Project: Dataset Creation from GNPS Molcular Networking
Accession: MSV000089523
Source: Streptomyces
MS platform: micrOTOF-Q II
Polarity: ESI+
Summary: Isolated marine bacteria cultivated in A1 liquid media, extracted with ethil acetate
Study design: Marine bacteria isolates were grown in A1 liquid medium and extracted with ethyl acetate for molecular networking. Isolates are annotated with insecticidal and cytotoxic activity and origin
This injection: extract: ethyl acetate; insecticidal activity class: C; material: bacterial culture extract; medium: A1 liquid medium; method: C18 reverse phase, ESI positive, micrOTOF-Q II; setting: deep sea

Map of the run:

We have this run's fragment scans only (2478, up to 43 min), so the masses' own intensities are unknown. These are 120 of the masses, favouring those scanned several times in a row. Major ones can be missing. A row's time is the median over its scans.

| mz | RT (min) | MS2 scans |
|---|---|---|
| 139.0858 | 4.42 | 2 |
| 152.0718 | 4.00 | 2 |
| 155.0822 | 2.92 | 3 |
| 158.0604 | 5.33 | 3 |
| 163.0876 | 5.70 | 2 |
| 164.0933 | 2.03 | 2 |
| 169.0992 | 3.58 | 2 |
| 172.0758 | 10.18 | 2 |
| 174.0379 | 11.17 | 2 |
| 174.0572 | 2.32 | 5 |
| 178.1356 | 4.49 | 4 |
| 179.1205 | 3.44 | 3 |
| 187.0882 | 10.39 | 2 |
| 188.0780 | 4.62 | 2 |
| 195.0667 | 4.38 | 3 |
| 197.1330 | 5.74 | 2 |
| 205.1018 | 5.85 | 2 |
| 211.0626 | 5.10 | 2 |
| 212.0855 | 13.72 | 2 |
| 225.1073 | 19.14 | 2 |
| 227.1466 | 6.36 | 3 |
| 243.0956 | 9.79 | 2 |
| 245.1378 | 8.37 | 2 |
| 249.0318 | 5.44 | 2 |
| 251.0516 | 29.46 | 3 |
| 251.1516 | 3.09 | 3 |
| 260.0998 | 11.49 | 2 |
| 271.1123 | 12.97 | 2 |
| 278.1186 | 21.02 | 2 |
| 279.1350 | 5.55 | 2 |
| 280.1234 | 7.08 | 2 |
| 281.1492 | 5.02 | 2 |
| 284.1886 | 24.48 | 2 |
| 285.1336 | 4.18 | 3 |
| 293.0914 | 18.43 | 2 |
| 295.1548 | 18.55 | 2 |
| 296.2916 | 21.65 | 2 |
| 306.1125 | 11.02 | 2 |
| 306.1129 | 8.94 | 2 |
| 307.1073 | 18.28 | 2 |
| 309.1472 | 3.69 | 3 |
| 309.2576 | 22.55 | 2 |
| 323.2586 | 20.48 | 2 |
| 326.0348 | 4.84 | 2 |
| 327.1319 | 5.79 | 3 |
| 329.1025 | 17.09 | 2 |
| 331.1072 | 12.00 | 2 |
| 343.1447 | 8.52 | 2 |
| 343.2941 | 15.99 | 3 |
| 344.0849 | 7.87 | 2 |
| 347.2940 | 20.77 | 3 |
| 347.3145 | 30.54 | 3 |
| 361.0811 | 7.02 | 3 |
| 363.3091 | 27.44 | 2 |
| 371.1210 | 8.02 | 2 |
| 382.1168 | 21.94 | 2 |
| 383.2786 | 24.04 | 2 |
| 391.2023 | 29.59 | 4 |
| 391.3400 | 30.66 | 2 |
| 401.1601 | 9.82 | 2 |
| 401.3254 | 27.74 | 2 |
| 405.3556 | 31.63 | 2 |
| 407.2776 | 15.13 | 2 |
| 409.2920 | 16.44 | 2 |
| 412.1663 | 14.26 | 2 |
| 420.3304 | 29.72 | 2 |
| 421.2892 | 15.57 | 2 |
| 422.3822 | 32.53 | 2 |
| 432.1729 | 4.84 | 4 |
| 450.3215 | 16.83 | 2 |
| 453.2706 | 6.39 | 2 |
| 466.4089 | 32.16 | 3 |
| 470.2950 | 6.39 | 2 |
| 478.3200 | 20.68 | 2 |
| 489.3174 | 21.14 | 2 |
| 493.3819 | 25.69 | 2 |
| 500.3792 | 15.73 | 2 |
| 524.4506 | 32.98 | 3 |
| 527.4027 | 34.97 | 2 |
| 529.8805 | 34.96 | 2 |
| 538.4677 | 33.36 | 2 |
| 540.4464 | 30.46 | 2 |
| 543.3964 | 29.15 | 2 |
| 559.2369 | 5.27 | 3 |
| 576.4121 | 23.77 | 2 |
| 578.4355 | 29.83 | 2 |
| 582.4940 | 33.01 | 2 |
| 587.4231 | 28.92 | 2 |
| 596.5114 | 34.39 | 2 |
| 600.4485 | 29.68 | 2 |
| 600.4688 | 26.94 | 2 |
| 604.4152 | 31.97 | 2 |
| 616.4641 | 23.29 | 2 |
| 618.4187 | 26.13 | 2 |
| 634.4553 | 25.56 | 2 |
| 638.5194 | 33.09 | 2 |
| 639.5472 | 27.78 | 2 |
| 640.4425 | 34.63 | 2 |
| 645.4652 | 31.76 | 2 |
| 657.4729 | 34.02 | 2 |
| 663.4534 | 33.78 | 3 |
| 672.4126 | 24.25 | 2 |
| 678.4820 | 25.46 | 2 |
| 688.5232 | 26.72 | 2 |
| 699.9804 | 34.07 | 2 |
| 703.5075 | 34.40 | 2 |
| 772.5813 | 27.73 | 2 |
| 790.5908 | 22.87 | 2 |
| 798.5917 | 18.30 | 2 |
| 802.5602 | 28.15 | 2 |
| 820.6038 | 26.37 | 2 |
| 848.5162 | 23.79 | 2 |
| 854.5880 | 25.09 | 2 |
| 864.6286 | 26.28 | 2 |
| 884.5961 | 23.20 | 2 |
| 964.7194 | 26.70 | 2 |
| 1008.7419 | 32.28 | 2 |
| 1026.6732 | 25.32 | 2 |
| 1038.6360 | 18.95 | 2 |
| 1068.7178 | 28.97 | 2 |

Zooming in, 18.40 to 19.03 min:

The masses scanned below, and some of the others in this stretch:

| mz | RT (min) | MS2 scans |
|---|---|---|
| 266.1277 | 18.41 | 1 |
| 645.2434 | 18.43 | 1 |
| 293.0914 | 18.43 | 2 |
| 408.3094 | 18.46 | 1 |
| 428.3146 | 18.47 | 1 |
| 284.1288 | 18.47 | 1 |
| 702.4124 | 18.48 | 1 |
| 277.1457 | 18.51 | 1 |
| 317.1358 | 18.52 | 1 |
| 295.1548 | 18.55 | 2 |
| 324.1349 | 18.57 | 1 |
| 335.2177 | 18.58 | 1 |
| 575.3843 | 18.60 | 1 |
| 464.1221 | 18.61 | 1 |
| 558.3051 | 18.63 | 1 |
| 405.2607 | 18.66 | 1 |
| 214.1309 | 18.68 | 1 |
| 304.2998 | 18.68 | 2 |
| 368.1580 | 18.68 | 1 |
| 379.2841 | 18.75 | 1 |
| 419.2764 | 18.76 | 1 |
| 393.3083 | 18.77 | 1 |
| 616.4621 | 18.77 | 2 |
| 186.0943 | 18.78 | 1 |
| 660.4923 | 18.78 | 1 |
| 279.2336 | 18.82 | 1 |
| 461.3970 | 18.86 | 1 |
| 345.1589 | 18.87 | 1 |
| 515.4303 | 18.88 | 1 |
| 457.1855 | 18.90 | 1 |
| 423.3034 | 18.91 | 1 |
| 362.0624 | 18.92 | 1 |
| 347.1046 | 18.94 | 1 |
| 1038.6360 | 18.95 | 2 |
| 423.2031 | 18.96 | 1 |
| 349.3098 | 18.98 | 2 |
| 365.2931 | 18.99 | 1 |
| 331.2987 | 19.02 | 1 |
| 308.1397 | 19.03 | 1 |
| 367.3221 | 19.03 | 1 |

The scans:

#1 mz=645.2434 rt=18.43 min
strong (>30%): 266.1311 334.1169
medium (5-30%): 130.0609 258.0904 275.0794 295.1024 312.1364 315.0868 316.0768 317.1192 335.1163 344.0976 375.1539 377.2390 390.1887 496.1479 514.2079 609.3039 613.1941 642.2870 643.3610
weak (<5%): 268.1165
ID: C34H34N6NaO6+; most likely C17H17N3O3 as [2M+Na]+. No structure assigned. Another ion of the same compound would help confirm this.
Peaks:
258.0904 = C18H12NO+

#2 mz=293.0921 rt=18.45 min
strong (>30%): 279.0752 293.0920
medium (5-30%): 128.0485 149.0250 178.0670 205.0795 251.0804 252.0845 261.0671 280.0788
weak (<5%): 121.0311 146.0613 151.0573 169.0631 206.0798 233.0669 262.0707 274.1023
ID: Losses from the precursor: C2H2O to 251.0804. Small ions: 128.0485 C9H6N+.

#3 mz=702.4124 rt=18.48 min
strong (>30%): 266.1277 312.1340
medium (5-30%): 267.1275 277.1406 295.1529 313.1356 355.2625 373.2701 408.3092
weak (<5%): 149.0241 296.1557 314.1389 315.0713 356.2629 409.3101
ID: Ranked ion formulas (unconfirmed): C39H61NO8P+ 0.09.

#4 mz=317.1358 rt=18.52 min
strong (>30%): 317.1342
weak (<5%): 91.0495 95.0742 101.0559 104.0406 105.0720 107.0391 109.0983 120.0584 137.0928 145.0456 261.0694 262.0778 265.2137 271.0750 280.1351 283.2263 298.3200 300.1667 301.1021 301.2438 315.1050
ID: The ion is C16H22NaO5+. Another ion of the same compound would help confirm this.

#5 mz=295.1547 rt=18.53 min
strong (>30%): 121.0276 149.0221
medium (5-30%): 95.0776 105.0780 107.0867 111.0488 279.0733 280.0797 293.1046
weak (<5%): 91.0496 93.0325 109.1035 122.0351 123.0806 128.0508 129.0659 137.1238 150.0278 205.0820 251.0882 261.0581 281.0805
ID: C16H23O5+; most likely C16H22O5 as [M+H]+. No structure assigned.
Peaks:
149.0221 = C8H5O3+
121.0276 = C7H5O2+
93.0325 = C6H5O+
Ranked candidates for C16H22O5 [M+H]+:
11% Mono(2-ethyl-5-hydroxyhexyl)phthalate, CCC(CCC(C)O)COC(=O)c1ccccc1C(=O)O
89% none of these

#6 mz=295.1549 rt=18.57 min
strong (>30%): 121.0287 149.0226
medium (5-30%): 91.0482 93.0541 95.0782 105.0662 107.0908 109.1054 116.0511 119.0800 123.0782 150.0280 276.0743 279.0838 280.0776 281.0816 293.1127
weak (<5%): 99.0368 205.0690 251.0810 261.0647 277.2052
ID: C16H23O5+; most likely C16H22O5 as [M+H]+. No structure assigned.
Peaks:
149.0226 = C8H5O3+
121.0287 = C7H5O2+
93.0541 = C3H9O3+
Ranked candidates for C16H22O5 [M+H]+:
15% Mono(2-ethyl-5-hydroxyhexyl)phthalate, CCC(CCC(C)O)COC(=O)c1ccccc1C(=O)O
5% 2-(2-ethyl-6-hydroxyhexoxy)carbonylbenzoic acid, CCC(CCCCO)COC(=O)c1ccccc1C(=O)O
3% CCCOC(=O)c1ccccc1C(=O)OCC(CC)CO (in silico)
77% none of these

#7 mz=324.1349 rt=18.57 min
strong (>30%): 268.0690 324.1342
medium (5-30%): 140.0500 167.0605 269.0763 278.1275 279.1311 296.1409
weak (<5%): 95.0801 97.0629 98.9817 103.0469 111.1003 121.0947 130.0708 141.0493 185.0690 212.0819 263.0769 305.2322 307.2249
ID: Best ion formula, uncertain: C18H18N3O3+.
Peaks:
324.1342 = precursor
278.1275 = C17H16N3O+ (loss of CH2O2)
269.0763 = C14H11N3O3+•
268.0690 = C14H10N3O3+ (loss of C4H8)
212.0819 = C12H10N3O+
167.0605 = C11H7N2+
140.0500 = C10H6N+

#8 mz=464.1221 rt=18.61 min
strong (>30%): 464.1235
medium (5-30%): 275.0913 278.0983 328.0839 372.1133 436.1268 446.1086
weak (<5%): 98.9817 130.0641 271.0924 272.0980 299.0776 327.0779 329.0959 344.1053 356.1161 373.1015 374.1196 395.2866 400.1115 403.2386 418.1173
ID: Losses from the precursor: H2O to 446.1086, CO to 436.1268, CH2O2 to 418.1173. Small ions: 130.0641 C9H8N+. Possible markers: 130.0641 (indole methylene). Ranked ion formulas (unconfirmed): C25H19N3NaO5+ 0.10.

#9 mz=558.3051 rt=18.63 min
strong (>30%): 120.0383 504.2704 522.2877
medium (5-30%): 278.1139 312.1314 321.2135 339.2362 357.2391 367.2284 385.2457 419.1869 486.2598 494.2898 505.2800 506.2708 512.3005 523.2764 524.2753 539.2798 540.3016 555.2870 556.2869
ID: Best ion formula, uncertain: C31H44NO8+.

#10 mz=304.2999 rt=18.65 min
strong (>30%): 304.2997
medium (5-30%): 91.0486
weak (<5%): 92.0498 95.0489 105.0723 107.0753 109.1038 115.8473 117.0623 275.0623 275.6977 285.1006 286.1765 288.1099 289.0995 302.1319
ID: Best ion formula, uncertain: C21H38N+. A better scan would help confirm this.

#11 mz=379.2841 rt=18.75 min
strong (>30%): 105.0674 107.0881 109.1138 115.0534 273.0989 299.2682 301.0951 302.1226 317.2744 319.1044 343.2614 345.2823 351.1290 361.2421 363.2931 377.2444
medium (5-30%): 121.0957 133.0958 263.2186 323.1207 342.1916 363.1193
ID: Best ion formula, uncertain: C23H39O4+. Much of the strong signal is not assigned to this ion.

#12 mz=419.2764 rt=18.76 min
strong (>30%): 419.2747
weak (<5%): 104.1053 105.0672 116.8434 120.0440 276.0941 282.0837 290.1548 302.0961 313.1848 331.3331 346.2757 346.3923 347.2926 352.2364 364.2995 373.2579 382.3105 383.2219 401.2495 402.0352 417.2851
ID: Small ions: 104.1053 C5H14NO+. Possible markers: 104.1053 (choline).

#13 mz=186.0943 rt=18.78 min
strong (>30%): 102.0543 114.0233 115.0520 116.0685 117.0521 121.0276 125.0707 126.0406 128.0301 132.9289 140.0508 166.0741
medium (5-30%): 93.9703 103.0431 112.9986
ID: Losses from the precursor: C2H6O to 140.0508.

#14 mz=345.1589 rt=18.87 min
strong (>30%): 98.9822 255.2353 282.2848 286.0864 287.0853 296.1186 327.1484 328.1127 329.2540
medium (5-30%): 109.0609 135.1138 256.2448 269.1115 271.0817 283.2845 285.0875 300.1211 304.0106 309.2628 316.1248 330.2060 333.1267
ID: Losses from the precursor: H2O to 327.1484.

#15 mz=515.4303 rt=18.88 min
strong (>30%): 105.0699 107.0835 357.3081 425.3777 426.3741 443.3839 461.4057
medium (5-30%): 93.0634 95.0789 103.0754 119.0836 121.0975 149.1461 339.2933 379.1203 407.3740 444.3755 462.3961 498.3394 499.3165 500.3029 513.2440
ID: Small ions: 105.0699 C8H9+, 103.0754 C5H11O2+.

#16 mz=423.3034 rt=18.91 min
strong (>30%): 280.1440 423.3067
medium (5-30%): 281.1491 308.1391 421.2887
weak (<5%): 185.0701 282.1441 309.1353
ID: Ranked ion formulas (unconfirmed): C27H39N2O2+ 0.24.

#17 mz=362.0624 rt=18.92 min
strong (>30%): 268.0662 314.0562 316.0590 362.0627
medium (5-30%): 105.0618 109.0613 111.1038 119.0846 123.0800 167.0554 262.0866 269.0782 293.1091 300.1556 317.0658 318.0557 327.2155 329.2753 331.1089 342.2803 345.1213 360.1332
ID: Losses from the precursor: CH4S to 314.0562. Small ions: 119.0846 C9H11+.

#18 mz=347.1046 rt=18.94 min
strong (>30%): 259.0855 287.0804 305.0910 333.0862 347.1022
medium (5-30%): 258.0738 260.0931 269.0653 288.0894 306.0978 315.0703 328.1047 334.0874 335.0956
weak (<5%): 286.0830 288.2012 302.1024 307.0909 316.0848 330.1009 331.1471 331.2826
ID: Best ion formula, uncertain: C20H15N2O4+. A better scan would help confirm this.
Peaks:
347.1022 = precursor
333.0862 = C19H13N2O4+ (loss of CH2)
306.0978 = C18H14N2O3+•
305.0910 = C18H13N2O3+ (loss of C2H2O)
288.0894 = C18H12N2O2+•
287.0804 = C18H11N2O2+ (loss of C2H4O2)
259.0855 = C17H11N2O+ (loss of C3H4O3)
258.0738 = C14H12NO4+ (loss of C6H3N)
Ranked candidates for C20H14N2O4 [M+H]+:
29% COC(=O)c1cc2c([nH]c3ccccc32)c(-c2ccc3c(c2)OCO3)n1
3% COC(=O)c1cc(-c2nc(C=O)cc3c2[nH]c2ccccc23)ccc1O
68% none of these

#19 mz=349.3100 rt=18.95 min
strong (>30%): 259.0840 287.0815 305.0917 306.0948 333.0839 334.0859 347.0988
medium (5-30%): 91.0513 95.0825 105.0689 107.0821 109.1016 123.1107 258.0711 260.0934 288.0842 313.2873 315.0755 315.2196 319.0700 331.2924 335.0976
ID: Best ion formula, uncertain: C23H41O2+. A better scan would help confirm this. Much of the strong signal is not assigned to this ion.

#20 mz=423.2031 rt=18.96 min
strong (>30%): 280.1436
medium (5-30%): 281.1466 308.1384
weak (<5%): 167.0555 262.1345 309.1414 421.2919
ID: C23H27N4O4+; most likely C23H26N4O4 as [M+H]+. No structure assigned.
Peaks:
308.1384 = C18H18N3O2+
280.1436 = C17H18N3O+
Ranked candidates for C23H26N4O4 [M+H]+:
18% CCC(C)C(NC(=O)c1cc2c(cn1)[nH]c1ccccc12)C(=O)N1CCCC1C(=O)O
15% CC(C)CC(NC(=O)c1cc2c(cn1)[nH]c1ccccc12)C(=O)N1CCCC1C(=O)O
67% none of these

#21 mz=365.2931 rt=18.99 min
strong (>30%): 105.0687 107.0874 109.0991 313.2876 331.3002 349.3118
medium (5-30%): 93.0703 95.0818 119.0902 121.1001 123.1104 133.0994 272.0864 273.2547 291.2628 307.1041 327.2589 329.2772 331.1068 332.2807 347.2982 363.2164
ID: Small ions: 121.1001 C9H13+, 93.0703 C7H9+.

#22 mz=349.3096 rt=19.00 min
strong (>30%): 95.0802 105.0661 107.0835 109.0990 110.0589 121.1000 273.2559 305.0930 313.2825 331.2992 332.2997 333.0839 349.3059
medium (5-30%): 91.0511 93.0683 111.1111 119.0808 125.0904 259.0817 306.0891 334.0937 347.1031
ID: The ion is C23H41O2+. Much of the strong signal is not assigned to this ion.

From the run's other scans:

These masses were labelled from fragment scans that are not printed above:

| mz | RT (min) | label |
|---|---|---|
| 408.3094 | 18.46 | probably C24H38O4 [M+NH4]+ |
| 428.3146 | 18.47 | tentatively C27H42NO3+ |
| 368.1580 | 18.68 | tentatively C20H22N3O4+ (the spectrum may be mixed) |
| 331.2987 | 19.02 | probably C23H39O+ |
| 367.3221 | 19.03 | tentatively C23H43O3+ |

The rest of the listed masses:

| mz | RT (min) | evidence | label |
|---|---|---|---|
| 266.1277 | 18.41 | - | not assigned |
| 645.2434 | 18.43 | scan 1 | probably C17H17N3O3 [2M+Na]+ |
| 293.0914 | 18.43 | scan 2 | not assigned |
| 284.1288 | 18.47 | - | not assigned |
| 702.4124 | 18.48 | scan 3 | not assigned |
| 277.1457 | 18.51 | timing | probably [M+H-H2O]+ of the molecule that gives 295.1548 (C16H22O5) |
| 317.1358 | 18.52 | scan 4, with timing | probably [M+Na]+ of the molecule that gives 295.1548 (C16H22O5) |
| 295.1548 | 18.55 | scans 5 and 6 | probably C16H22O5 [M+H]+ |
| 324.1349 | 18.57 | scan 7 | tentatively C18H18N3O3+ |
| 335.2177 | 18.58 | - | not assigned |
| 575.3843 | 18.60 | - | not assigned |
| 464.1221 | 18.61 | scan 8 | not assigned |
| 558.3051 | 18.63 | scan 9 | tentatively C31H44NO8+ |
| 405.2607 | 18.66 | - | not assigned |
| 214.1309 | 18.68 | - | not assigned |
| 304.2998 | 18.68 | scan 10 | tentatively C21H38N+ |
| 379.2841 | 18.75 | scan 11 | tentatively C23H39O4+ (the spectrum may be mixed) |
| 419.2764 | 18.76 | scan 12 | not assigned |
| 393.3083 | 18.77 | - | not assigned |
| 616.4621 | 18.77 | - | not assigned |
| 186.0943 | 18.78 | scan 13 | not assigned |
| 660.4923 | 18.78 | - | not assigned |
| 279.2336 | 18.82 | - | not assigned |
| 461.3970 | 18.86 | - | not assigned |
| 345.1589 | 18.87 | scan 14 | not assigned |
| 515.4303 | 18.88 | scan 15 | not assigned |
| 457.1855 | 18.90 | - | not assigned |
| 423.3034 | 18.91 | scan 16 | not assigned |
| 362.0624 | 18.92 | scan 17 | not assigned |
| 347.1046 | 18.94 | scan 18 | tentatively C20H15N2O4+ |
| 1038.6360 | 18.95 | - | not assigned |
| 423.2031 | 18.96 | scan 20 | probably C23H26N4O4 [M+H]+ |
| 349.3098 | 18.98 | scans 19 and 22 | tentatively C23H41O2+ (the spectrum may be mixed) |
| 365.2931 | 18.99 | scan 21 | not assigned |
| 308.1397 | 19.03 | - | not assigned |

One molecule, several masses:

- At 18.55 min, 3 masses probably come from one molecule, C16H22O5: 295.1548 [M+H]+, 317.1358 [M+Na]+ and 277.1457 [M+H-H2O]+.